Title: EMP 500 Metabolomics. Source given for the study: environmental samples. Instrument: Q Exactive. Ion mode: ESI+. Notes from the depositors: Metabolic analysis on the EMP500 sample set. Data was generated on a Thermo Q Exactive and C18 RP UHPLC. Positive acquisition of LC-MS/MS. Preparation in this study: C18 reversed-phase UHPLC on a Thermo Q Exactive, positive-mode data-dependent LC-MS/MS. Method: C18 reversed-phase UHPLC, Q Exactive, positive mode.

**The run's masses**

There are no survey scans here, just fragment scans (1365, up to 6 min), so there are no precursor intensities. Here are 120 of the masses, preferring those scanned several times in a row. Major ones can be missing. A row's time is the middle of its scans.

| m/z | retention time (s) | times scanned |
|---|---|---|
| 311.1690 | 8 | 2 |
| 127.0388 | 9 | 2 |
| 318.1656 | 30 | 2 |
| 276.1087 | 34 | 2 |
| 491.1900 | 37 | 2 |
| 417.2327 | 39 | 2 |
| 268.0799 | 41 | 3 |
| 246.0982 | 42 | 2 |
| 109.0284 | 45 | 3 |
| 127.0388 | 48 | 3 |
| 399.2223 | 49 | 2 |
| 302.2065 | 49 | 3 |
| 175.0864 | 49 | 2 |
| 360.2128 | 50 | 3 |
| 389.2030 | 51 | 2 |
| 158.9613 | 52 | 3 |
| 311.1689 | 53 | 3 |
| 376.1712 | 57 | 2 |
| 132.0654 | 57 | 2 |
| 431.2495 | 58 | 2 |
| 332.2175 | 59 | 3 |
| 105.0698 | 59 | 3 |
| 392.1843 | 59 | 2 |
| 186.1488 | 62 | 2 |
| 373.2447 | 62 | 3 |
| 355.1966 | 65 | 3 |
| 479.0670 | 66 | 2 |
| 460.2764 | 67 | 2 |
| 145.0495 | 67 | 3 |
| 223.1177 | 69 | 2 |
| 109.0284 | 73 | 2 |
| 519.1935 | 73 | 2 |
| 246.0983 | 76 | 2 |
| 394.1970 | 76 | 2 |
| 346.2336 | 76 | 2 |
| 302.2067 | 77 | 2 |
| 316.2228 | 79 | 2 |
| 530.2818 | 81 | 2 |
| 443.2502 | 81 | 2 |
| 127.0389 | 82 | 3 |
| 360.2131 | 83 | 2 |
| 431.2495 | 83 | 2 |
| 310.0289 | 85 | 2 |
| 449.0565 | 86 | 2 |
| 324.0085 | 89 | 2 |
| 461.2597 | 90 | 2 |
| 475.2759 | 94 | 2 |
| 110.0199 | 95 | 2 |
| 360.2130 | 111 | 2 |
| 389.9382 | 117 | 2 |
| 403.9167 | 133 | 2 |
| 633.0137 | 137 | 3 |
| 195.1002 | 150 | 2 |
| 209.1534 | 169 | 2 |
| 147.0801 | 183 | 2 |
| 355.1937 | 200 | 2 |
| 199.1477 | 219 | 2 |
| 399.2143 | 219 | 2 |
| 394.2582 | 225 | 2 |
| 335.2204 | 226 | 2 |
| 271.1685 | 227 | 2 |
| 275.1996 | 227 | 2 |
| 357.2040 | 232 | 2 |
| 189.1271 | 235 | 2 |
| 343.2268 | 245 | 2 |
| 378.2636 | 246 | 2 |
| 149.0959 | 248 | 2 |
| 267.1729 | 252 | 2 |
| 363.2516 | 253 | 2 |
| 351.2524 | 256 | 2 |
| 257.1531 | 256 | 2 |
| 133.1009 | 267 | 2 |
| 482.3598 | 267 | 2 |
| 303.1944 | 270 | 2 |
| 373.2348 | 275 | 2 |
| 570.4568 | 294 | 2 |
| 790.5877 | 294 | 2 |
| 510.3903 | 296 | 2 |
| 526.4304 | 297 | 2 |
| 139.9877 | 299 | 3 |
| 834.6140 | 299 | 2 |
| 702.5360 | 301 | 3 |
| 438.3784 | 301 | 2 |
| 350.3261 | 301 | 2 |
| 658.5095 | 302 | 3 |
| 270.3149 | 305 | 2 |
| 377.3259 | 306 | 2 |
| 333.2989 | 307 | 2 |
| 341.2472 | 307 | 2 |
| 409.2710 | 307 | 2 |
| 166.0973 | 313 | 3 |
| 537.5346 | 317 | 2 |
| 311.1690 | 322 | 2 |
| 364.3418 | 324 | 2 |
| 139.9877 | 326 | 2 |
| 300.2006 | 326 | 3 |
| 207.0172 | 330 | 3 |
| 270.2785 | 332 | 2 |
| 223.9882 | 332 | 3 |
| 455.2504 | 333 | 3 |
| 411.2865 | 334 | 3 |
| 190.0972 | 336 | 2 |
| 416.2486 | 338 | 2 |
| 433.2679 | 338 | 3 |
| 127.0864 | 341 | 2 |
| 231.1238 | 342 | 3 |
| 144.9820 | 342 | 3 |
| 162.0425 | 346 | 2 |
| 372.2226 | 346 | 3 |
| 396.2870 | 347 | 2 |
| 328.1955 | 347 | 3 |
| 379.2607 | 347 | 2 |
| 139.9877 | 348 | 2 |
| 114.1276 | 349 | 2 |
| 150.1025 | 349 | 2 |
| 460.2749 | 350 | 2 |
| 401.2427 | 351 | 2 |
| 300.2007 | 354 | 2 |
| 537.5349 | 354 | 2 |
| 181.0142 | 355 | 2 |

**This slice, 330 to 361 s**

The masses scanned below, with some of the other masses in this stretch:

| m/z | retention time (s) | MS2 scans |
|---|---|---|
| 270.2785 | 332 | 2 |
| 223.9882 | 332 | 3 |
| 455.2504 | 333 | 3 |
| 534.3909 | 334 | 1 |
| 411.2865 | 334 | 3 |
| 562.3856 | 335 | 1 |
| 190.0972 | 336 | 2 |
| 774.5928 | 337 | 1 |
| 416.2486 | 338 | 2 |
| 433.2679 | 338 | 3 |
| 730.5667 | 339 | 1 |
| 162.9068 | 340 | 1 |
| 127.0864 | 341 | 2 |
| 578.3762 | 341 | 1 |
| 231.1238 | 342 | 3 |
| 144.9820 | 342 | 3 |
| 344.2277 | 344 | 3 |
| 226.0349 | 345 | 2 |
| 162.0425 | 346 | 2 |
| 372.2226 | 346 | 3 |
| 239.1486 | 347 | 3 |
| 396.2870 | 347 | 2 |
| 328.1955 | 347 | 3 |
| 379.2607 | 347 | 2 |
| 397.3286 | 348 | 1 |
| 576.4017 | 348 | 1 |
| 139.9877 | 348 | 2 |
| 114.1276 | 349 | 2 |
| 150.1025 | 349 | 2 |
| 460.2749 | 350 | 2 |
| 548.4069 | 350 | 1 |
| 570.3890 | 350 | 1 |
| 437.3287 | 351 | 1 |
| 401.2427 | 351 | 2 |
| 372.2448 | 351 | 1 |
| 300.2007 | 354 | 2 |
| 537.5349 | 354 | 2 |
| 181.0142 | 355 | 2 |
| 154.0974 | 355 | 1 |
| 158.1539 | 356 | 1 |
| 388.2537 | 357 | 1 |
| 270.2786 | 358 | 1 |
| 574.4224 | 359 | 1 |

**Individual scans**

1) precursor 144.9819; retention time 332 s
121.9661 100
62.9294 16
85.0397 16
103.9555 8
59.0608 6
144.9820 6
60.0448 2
Reads as inorganic or metal-containing ion.

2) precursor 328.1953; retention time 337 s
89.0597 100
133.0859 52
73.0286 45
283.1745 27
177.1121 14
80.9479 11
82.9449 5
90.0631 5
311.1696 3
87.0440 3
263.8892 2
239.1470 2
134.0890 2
Likely O=COCCOCCOCCOCCOCCOCCO (C13H26O8, [M+NH4]+). Likely class: Carboxylic acids and derivatives.
Possible structures for C13H26O8 [M+NH4]+ (probability): O=COCCOCCOCCOCCOCCOCCO: 0.75; other: 0.25
Assigned peaks: 73.0286: C3H5O2+; 89.0597: C4H9O2+; 133.0859: C6H13O3+; 177.1121: C8H17O4+; 283.1745: C12H27O7+

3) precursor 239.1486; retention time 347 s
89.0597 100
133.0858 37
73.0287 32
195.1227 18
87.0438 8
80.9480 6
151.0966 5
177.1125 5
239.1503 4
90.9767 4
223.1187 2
The ion is C10H23O6+. Likely class: Organooxygen compounds.
Assigned peaks: 73.0287: C3H5O2+; 87.0438: C4H7O2+; 89.0597: C4H9O2+; 133.0858: C6H13O3+; 151.0966: C6H15O4+; 177.1125: C8H17O4+; 195.1227: C8H19O5+; 239.1503: precursor

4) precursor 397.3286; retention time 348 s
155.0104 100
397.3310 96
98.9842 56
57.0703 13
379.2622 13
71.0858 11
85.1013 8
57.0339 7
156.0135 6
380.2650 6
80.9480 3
Ranked ion formulas (unconfirmed): C22H46NaO4+, score 0.16. Low-mass fragments fit 85.1013 C6H13+, 71.0858 C5H11+, 57.0703 C4H9+, 57.0339 C3H5O+.

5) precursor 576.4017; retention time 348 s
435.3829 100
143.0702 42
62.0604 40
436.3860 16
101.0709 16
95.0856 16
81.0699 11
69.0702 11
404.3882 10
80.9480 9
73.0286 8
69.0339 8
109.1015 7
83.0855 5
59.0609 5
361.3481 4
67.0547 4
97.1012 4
Tentative composition C30H59NO7P+.
Assigned peaks: 62.0604: C2H8NO+; 67.0547: C5H7+; 69.0339: C4H5O+; 69.0702: C5H9+; 73.0286: C3H5O2+; 81.0699: C6H9+; 83.0855: C6H11+; 95.0856: C7H11+; 109.1015: C8H13+; 143.0702: C7H11O3+; 361.3481: C25H45O+; 404.3882: C27H50NO+; 435.3829: C28H51O3+

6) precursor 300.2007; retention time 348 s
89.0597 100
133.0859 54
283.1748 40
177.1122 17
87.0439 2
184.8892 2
Best structure, with high confidence: Hexaethylene glycol, OCCOCCOCCOCCOCCOCCO (C12H26O7, [M+NH4]+). Likely class: Organooxygen compounds.
Possible structures for C12H26O7 [M+NH4]+ (probability): Hexaethylene glycol, OCCOCCOCCOCCOCCOCCO: 0.95; other: 0.05
Assigned peaks: 89.0597: C4H9O2+; 133.0859: C6H13O3+; 283.1748: C12H27O7+

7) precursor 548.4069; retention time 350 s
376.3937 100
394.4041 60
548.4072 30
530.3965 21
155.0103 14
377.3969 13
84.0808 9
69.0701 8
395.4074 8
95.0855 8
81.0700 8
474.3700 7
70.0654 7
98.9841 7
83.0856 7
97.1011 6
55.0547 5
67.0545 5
[M+H]+ of LPE O-24:2, C29H58NO6P.
Assigned peaks: 55.0547: C4H7+; 67.0545: C5H7+; 69.0701: C5H9+; 70.0654: C4H8N+; 81.0700: C6H9+; 83.0856: C6H11+; 84.0808: C5H10N+; 95.0855: C7H11+; 97.1011: C7H13+; 98.9841: H4O4P+; 155.0103: C3H8O5P+; 376.3937: C26H50N+; 394.4041: C26H52NO+; 474.3700: C26H53NO4P+; 530.3965: C29H57NO5P+; 548.4072: precursor

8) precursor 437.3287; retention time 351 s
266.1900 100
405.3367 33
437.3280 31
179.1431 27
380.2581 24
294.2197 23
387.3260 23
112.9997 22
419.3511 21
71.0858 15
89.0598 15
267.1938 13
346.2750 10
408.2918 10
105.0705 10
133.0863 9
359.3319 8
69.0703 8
Low-mass fragments fit 133.0863 C6H13O3+, 105.0705 C8H9+, 89.0598 C4H9O2+, 71.0858 C5H11+, 69.0703 C5H9+.

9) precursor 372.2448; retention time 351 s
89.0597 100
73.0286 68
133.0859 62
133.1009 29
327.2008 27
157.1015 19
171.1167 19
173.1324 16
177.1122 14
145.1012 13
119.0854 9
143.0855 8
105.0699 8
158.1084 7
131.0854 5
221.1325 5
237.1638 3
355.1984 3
Low-mass fragments fit 173.1324 C13H17+, 171.1167 C13H15+, 157.1015 C12H13+, 145.1012 C11H13+, 143.0855 C11H11+, 133.1009 C10H13+, 131.0854 C10H11+, 119.0854 C9H11+, 105.0699 C8H9+, 89.0597 C4H9O2+, 73.0286 C3H5O2+. Commonly read as 89.0597 (polyethylene glycol unit), though other structures fit.

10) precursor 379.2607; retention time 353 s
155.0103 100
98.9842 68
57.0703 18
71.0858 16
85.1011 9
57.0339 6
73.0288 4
Likely formula C19H39O5P ([M+H]+, ion C19H40O5P+).
Assigned peaks: 57.0339: C3H5O+; 57.0703: C4H9+; 71.0858: C5H11+; 73.0288: C3H5O2+; 85.1011: C6H13+; 98.9842: H4O4P+; 155.0103: C3H8O5P+

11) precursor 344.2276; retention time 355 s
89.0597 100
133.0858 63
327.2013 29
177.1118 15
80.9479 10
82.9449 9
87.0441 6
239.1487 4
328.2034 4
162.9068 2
Best structure, with high confidence: heptaethylene glycol, OCCOCCOCCOCCOCCOCCOCCO (C14H30O8, [M+NH4]+).
Possible structures for C14H30O8 [M+NH4]+ (probability): heptaethylene glycol, OCCOCCOCCOCCOCCOCCOCCO: 0.96; other: 0.04
Assigned peaks: 87.0441: C4H7O2+; 89.0597: C4H9O2+; 133.0858: C6H13O3+; 177.1118: C8H17O4+; 239.1487: C10H23O6+; 327.2013: C14H31O8+

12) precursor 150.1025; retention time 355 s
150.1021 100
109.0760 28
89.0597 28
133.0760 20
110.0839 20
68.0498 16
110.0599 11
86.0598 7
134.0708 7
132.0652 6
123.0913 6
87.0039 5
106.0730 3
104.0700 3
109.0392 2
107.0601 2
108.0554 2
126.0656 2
The ion is C8H12N3+.
Assigned peaks: 68.0498: C4H6N+; 107.0601: C6H7N2+; 108.0554: C5H6N3+; 109.0760: C6H9N2+; 123.0913: C7H11N2+; 133.0760: C8H9N2+; 134.0708: C7H8N3+; 150.1021: precursor

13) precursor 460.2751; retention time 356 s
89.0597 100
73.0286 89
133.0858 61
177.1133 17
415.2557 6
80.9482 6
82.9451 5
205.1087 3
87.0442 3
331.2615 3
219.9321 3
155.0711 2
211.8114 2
Likely formula C19H38O11 ([M+NH4]+, ion C19H42NO11+). Likely class: Carboxylic acids and derivatives.
Possible structures for C19H38O11 [M+NH4]+ (probability): O=COCCOCCOCCOCCOCCOCCOCCOCCOCCO (in silico): 0.21; other: 0.79
Assigned peaks: 73.0286: C3H5O2+; 89.0597: C4H9O2+; 133.0858: C6H13O3+; 415.2557: C18H39O10+

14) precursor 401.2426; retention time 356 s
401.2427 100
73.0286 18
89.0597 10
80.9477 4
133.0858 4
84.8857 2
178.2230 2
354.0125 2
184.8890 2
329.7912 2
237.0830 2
Appears at about the same time as scan 10, and the two masses fit one molecule, C19H39O5P, as [M+H]+ there and [M+Na]+ here. The ion is then C19H39NaO5P+.
Assigned peaks: 73.0286: C3H5O2+; 401.2427: precursor

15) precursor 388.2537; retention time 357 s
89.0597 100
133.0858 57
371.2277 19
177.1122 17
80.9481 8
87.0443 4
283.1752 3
Octaethylene glycol, OCCOCCOCCOCCOCCOCCOCCOCCO or a close isomer (C16H34O9, [M+NH4]+). Likely class: Organooxygen compounds.
Possible structures for C16H34O9 [M+NH4]+ (probability): Octaethylene glycol, OCCOCCOCCOCCOCCOCCOCCOCCO: 0.45; other: 0.55
Assigned peaks: 87.0443: C4H7O2+; 89.0597: C4H9O2+; 133.0858: C6H13O3+; 177.1122: C8H17O4+; 371.2277: C16H35O9+

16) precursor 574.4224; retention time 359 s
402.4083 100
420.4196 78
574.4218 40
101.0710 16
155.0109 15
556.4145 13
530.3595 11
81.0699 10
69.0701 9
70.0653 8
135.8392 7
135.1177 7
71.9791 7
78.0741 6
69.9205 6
Precursor loses H2O to 556.4145. Low-mass fragments fit 135.1177 C10H15+, 101.0710 C4H9N2O+, 81.0699 C6H9+, 70.0653 C4H8N+, 69.0701 C5H9+.

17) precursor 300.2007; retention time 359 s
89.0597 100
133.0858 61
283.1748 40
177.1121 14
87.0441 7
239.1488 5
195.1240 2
Best structure, with high confidence: Hexaethylene glycol, OCCOCCOCCOCCOCCOCCO (C12H26O7, [M+NH4]+). Likely class: Organooxygen compounds.
Possible structures for C12H26O7 [M+NH4]+ (probability): Hexaethylene glycol, OCCOCCOCCOCCOCCOCCO: 0.95; other: 0.05
Assigned peaks: 87.0441: C4H7O2+; 89.0597: C4H9O2+; 133.0858: C6H13O3+; 239.1488: C10H23O6+; 283.1748: C12H27O7+

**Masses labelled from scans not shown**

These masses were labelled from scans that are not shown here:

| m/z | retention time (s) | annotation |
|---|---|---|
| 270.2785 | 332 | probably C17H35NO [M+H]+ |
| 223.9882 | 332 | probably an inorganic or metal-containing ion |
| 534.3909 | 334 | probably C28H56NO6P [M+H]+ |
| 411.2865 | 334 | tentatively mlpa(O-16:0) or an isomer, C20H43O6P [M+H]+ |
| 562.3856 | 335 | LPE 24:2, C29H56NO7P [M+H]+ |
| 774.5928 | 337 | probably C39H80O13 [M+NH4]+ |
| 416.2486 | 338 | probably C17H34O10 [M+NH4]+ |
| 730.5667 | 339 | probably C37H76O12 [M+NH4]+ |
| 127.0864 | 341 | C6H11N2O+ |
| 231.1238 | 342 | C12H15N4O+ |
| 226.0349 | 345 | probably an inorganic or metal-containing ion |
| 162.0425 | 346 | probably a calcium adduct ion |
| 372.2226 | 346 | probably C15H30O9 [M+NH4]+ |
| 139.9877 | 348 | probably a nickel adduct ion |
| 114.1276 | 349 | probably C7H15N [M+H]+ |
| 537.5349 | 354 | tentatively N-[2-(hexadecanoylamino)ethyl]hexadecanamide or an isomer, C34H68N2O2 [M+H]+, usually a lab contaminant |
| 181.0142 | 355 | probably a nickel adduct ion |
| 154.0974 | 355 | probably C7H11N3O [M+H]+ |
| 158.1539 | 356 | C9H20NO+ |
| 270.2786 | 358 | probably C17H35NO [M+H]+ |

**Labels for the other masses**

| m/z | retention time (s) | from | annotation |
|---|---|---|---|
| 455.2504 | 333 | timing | probably [M+2Na-H]+ of the molecule that gives 411.2865 (tentatively mlpa(O-16:0) or an isomer) |
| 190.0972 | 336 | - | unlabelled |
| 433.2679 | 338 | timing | probably [M+Na]+ of the molecule that gives 411.2865 (tentatively mlpa(O-16:0) or an isomer) |
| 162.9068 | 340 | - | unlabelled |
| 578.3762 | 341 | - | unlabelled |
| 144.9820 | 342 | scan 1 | probably an inorganic or metal-containing ion |
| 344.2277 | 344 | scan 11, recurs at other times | heptaethylene glycol, C14H30O8 [M+NH4]+, usually a lab contaminant (perhaps background, or a peak's tail) |
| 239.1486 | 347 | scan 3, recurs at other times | C10H23O6+ (perhaps background, or a peak's tail) |
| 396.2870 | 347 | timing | probably [M+NH4]+ of the molecule that gives 379.2607 (C19H39O5P) |
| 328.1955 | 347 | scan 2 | likely O=COCCOCCOCCOCCOCCOCCO, C13H26O8 [M+NH4]+, usually a lab contaminant |
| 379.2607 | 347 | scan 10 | probably C19H39O5P [M+H]+ |
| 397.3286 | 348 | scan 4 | unlabelled |
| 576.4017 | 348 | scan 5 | tentatively C30H59NO7P+ |
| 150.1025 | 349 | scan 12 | C8H12N3+ |
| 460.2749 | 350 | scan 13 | probably C19H38O11 [M+NH4]+ |
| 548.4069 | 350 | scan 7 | LPE O-24:2, C29H58NO6P [M+H]+ |
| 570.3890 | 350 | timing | probably [M+Na]+ of the molecule that gives 548.4069 (LPE O-24:2) |
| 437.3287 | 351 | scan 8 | unlabelled |
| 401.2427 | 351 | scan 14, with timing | probably [M+Na]+ of the molecule that gives 379.2607 (C19H39O5P) |
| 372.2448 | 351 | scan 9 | unlabelled |
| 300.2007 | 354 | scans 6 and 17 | Hexaethylene glycol, C12H26O7 [M+NH4]+, usually a lab contaminant |
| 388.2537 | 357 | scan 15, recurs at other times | Octaethylene glycol or an isomer, C16H34O9 [M+NH4]+, usually a lab contaminant (perhaps background, or a peak's tail) |
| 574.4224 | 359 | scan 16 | unlabelled |

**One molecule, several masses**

- At 334 s, 3 masses probably come from one molecule, tentatively mlpa(O-16:0) or an isomer (C20H43O6P): 411.2865 [M+H]+, 433.2679 [M+Na]+ and 455.2504 [M+2Na-H]+.
- At 347 s, 3 masses probably come from one molecule, C19H39O5P: 379.2607 [M+H]+, 401.2427 [M+Na]+ and 396.2870 [M+NH4]+.
- At 350 s, 2 masses probably come from one molecule, LPE O-24:2 (C29H58NO6P): 548.4069 [M+H]+ and 570.3890 [M+Na]+.